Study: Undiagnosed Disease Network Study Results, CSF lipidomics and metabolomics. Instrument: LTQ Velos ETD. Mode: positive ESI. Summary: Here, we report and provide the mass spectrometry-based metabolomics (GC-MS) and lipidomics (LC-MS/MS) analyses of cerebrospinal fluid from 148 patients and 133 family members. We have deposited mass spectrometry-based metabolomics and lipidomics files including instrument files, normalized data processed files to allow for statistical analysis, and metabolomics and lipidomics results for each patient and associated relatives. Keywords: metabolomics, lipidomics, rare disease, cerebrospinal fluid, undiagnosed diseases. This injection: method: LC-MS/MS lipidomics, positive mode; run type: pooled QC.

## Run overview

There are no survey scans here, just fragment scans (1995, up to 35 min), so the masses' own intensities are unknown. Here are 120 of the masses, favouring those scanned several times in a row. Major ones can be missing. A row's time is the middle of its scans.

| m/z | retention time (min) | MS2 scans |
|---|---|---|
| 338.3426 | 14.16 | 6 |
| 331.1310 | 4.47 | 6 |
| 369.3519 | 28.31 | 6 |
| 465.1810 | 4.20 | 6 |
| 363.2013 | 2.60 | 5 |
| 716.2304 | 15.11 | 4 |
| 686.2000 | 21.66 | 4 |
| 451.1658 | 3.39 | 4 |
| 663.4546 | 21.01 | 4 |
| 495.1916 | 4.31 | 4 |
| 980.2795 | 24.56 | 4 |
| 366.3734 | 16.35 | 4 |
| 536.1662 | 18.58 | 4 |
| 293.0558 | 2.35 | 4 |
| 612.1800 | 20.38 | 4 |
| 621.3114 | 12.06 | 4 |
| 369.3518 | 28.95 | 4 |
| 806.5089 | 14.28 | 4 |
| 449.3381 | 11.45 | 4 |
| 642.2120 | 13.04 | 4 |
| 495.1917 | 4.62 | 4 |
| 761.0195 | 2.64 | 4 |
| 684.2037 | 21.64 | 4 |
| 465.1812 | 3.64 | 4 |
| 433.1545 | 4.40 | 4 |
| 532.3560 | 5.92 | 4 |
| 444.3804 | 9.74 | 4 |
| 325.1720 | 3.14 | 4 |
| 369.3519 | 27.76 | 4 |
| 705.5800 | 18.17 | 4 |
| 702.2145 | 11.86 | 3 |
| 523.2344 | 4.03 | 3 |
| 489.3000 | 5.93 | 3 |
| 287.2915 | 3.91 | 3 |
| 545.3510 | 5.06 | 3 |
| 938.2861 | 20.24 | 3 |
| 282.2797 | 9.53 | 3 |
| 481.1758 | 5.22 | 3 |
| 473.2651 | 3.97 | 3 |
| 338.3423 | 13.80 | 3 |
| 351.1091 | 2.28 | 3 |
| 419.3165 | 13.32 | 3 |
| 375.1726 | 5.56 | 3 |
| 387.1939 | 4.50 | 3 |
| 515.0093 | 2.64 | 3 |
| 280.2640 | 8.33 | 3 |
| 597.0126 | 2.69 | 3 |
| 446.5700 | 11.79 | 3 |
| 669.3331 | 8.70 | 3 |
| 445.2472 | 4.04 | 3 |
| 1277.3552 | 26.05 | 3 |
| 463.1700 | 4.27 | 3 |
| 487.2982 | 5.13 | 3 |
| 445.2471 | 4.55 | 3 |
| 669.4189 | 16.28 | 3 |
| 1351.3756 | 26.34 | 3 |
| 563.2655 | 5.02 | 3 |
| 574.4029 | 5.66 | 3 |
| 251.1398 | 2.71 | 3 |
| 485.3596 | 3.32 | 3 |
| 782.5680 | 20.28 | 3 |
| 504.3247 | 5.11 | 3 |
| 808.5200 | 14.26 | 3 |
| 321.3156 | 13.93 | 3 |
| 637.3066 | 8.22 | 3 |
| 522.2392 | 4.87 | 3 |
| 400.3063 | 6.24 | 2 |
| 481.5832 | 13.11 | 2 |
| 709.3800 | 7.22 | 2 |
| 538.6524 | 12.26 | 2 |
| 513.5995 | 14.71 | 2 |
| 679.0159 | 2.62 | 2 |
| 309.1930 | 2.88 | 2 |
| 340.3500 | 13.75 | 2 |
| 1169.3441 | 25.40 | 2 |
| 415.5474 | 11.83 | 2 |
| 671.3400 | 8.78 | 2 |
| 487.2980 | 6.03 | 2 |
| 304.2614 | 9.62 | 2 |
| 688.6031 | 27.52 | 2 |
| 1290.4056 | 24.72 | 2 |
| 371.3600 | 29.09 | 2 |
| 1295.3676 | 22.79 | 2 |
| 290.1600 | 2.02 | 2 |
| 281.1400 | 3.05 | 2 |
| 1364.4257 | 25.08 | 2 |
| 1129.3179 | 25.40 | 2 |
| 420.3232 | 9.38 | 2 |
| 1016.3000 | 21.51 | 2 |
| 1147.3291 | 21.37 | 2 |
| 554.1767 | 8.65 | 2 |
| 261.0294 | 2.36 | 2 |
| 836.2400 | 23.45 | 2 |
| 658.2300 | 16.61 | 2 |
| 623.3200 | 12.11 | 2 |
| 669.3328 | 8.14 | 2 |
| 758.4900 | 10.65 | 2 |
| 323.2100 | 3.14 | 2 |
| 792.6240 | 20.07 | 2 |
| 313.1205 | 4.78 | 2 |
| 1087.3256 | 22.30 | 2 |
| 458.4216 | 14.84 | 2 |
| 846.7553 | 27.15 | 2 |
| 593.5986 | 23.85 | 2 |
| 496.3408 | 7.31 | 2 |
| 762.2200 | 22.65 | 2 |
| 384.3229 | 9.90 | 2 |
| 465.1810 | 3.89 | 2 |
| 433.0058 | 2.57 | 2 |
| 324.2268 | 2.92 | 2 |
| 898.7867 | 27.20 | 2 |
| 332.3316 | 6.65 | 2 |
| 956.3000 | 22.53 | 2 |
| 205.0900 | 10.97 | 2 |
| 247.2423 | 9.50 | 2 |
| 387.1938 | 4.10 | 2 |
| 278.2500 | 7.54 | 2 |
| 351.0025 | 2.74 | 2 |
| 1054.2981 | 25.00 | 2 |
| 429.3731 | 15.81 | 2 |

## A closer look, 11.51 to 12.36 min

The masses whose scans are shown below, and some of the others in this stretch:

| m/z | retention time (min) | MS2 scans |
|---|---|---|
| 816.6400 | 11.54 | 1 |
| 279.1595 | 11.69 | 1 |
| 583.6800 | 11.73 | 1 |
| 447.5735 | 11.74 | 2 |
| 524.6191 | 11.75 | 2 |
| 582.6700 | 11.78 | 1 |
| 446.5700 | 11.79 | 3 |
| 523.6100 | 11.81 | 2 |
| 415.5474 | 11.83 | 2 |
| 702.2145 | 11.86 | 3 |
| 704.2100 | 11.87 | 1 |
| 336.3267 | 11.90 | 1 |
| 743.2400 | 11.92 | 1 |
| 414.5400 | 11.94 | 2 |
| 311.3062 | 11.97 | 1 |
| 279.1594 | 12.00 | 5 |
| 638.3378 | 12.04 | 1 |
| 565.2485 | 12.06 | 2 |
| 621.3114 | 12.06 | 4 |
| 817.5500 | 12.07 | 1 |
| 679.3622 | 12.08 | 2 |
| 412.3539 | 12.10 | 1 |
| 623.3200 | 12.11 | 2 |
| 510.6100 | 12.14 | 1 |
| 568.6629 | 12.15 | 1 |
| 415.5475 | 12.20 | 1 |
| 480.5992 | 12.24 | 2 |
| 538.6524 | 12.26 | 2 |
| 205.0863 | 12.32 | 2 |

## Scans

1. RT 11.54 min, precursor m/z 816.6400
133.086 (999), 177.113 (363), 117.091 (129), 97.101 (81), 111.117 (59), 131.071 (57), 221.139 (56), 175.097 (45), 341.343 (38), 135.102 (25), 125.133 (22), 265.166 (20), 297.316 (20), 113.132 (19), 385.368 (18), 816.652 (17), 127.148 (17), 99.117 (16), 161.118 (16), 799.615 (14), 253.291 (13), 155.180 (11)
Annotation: C42H90NO13+; most likely C42H86O13 as [M+NH4]+. No structure assigned. (p = 0.93).
Candidates for C42H86O13 [M+NH4]+, with the chance of each: CCCCCCCCCCCCCCCCCCOCCOCCOCCOCCOCCOCCOCCOCCOCCOCCOCCOCCO: 0.49; something else: 0.51
Assigned peaks: m/z 97.101 C7H13+; m/z 111.117 C8H15+; m/z 117.091 C6H13O2+; m/z 131.071 C6H11O3+; m/z 133.086 C6H13O3+; m/z 175.097 C8H15O4+; m/z 177.113 C8H17O4+; m/z 221.139 C10H21O5+; m/z 816.652 C42H90NO13+ precursor

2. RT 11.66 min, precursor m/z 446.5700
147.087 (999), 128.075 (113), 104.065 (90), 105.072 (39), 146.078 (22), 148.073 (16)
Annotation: Likely siloxane background ion. A better scan would help confirm this. (p = 0.93)

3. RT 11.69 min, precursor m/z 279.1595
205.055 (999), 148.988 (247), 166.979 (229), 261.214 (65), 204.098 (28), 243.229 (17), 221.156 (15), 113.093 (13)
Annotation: The ion is C16H23O4+. A better scan would help confirm this. Some main peaks are unassigned, so the spectrum may be mixed.

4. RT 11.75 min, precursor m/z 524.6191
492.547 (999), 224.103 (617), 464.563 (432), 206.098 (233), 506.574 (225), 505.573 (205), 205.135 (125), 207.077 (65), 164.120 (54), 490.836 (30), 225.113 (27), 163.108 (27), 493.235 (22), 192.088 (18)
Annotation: Likely inorganic or metal-containing ion. A better scan would help confirm this. (p = 0.78)

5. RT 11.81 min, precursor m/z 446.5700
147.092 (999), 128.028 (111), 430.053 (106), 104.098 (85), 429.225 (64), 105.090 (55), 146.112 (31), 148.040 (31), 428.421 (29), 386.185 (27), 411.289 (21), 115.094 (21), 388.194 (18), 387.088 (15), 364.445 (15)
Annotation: Likely siloxane background ion. A better scan would help confirm this. (p = 0.93)

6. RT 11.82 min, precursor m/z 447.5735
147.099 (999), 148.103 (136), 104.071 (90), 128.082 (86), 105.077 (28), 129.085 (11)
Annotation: Small ions: 128.082 C5H10N3O+, 104.071 C4H10NO2+.

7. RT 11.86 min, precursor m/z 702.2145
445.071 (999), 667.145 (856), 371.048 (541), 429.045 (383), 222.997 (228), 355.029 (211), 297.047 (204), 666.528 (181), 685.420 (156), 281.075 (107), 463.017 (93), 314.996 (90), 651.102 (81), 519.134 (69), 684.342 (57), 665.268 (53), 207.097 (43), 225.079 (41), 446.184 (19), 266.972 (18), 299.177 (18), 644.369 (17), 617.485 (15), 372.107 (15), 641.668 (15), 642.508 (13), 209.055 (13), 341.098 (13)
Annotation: Likely siloxane background ion. A better scan would help confirm this. (p = 0.93)

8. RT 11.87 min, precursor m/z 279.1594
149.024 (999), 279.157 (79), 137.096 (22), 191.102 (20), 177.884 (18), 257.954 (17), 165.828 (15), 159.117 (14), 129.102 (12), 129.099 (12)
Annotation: [M+H]+ of C16H22O4; a weak lead is Dibutyl phthalate, CCCCOC(=O)c1ccccc1C(=O)OCCCC or something close to it. (p = 0.52). Likely class: Benzene and substituted derivatives.
Assigned peaks: m/z 149.024 C8H5O3+; m/z 279.157 C16H23O4+ precursor

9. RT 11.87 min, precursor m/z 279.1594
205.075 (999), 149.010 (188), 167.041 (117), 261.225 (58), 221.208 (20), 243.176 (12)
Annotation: The ion is C16H23O4+. A better scan would help confirm this. Some main peaks are unassigned, so the spectrum may be mixed.

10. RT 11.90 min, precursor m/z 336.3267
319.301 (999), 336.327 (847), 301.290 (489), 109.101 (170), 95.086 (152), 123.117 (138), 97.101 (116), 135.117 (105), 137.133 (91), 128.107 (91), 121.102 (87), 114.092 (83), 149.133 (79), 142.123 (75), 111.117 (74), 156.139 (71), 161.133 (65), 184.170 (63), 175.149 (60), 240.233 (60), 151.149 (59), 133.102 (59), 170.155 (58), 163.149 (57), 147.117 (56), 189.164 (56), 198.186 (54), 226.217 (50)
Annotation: The ion is C22H42NO+. (p = 0.98).
Assigned peaks: m/z 95.086 C7H11+; m/z 97.101 C7H13+; m/z 109.101 C8H13+; m/z 111.117 C8H15+; m/z 114.092 C6H12NO+; m/z 121.102 C9H13+; m/z 123.117 C9H15+; m/z 128.107 C7H14NO+; m/z 133.102 C10H13+; m/z 135.117 C10H15+; m/z 137.133 C10H17+; m/z 142.123 C8H16NO+; m/z 147.117 C11H15+; m/z 149.133 C11H17+; m/z 151.149 C11H19+; m/z 156.139 C9H18NO+; m/z 161.133 C12H17+; m/z 163.149 C12H19+; m/z 170.155 C10H20NO+; m/z 175.149 C13H19+; m/z 184.170 C11H22NO+; m/z 198.186 C12H24NO+; m/z 226.217 C14H28NO+; m/z 240.233 C15H30NO+; m/z 301.290 C22H37+; m/z 319.301 C22H39O+; m/z 336.327 C22H42NO+ precursor

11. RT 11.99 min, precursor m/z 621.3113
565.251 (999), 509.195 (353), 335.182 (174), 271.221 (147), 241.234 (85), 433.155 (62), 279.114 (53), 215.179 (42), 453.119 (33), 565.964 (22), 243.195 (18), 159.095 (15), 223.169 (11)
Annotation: C33H51O7P2+; most likely C33H50O7P2 as [M+H]+. No structure assigned. (p = 0.89). Likely class: Benzene and substituted derivatives. A better scan would help confirm this.
Candidates for C33H50O7P2 [M+H]+, with the chance of each: CC(C)(C)c1ccc(OP2OCC3(CO2)COP(=O)(Oc2ccc(C(C)(C)C)cc2C(C)(C)C)OC3)c(C(C)(C)C)c1: 0.29; CC(C)(C)c1ccc(OP2(=O)OCC3(CO2)COP(=O)(c2ccc(C(C)(C)C)cc2C(C)(C)C)OC3)c(C(C)(C)C)c1 (in silico): 0.03; something else: 0.68
Assigned peaks: m/z 279.114 C15H20O3P+; m/z 433.155 C19H31O7P2+; m/z 565.251 C29H43O7P2+

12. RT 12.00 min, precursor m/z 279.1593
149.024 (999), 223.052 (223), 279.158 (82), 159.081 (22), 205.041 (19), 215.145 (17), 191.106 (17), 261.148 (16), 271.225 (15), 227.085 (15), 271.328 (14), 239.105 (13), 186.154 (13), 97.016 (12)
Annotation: [M+H]+ of C16H22O4; a weak lead is Dibutyl phthalate, CCCCOC(=O)c1ccccc1C(=O)OCCCC or something close to it. (p = 0.52). Likely class: Benzene and substituted derivatives.
Assigned peaks: m/z 149.024 C8H5O3+; m/z 279.158 C16H23O4+ precursor

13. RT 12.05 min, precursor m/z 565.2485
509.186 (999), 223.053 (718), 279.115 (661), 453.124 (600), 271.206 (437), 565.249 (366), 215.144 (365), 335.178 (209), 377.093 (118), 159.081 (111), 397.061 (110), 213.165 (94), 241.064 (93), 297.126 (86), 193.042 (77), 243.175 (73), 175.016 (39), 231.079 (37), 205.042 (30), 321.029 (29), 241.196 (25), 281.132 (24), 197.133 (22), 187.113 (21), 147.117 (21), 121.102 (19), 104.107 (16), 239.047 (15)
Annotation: Ion formula probably C29H43O7P2+. (p = 0.58).
Assigned peaks: m/z 159.081 C11H11O+; m/z 213.165 C16H21+; m/z 215.144 C15H19O+; m/z 223.053 C11H12O3P+; m/z 241.064 C11H14O4P+; m/z 243.175 C17H23O+; m/z 271.206 C19H27O+; m/z 279.115 C15H20O3P+; m/z 297.126 C15H22O4P+; m/z 335.178 C19H28O3P+; m/z 377.093 C15H23O7P2+; m/z 397.061 C17H19O7P2+; m/z 453.124 C21H27O7P2+; m/z 509.186 C25H35O7P2+; m/z 565.249 C29H43O7P2+ precursor

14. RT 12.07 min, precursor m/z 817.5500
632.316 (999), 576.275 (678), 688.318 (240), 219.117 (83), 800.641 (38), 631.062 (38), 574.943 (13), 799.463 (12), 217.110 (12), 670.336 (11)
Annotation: Ion formula probably C48H73N4O7+. A better scan would help confirm this.

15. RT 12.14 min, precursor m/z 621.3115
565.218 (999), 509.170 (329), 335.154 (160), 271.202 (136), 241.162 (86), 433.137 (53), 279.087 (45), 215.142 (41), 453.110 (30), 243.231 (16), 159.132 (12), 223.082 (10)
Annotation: The ion is C33H51O7P2+. A better scan would help confirm this. Some main peaks are unassigned, so the spectrum may be mixed.

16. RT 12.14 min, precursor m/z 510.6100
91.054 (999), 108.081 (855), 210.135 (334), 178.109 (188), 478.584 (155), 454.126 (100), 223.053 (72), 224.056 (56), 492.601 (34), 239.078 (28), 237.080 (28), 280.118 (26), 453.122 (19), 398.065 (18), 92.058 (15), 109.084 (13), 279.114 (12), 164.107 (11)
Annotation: Mass differences fit CH4O to 478.584. Small ions: 108.081 C7H10N+, 91.054 C7H7+. Often a marker: 91.054 (benzyl or tropylium); isomers are possible.

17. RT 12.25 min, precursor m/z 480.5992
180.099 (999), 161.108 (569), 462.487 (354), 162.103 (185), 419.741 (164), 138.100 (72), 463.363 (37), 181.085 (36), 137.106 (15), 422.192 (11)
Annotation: Small ions: 162.103 C9H12N3+, 161.108 C10H13N2+.

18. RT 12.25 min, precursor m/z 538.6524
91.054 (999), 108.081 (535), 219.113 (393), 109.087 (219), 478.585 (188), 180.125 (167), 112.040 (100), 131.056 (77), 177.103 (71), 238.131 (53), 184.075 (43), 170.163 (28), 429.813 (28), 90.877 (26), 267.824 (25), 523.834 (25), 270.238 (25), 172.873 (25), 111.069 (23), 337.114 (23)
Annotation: Small ions: 112.040 C5H6NO2+, 108.081 C7H10N+, 91.054 C7H7+. Often a marker: 91.054 (benzyl or tropylium); isomers are possible.

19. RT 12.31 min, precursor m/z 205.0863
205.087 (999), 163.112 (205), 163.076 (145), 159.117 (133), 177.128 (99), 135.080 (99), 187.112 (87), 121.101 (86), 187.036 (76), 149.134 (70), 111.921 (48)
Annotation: Ion formula probably C12H13O3+. A better scan would help confirm this.

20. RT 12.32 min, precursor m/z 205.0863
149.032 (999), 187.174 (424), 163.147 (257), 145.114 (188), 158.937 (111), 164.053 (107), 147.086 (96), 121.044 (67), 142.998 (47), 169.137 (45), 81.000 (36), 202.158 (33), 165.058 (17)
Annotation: The ion is C12H13O3+. A better scan would help confirm this. Some main peaks are unassigned, so the spectrum may be mixed.

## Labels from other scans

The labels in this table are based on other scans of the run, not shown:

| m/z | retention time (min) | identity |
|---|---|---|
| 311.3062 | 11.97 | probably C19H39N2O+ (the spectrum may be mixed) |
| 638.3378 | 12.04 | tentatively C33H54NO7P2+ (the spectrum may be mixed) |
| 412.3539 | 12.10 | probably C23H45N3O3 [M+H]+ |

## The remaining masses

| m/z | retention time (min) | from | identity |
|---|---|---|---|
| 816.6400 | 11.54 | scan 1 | probably C42H86O13 [M+NH4]+ |
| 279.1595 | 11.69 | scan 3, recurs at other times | probably C16H23O4+ (the spectrum may be mixed) (perhaps background, or a peak's tail) |
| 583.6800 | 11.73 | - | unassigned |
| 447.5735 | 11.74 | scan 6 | unassigned |
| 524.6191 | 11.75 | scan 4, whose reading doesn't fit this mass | unassigned |
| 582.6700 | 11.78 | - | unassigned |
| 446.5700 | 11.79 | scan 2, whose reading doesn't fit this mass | unassigned |
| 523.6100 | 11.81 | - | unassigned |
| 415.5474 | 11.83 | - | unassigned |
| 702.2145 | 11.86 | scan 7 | probably a siloxane background ion |
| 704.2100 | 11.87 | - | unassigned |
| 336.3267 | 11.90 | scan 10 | C22H42NO+ |
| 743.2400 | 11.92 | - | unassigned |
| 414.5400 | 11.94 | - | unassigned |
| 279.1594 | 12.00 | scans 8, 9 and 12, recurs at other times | tentatively Dibutyl phthalate or an isomer, C16H22O4 [M+H]+, usually a lab contaminant (perhaps background, or a peak's tail) |
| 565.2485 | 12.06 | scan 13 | tentatively C29H43O7P2+ |
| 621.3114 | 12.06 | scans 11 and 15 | probably C33H50O7P2 [M+H]+ |
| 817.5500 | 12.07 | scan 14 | tentatively C48H73N4O7+ |
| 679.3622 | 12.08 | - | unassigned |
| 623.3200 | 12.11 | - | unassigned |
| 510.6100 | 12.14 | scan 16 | unassigned |
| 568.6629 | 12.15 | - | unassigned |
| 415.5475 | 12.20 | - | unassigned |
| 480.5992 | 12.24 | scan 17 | unassigned |
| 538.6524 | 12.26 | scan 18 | unassigned |
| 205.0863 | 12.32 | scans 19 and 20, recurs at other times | tentatively C12H13O3+ (perhaps background, or a peak's tail) |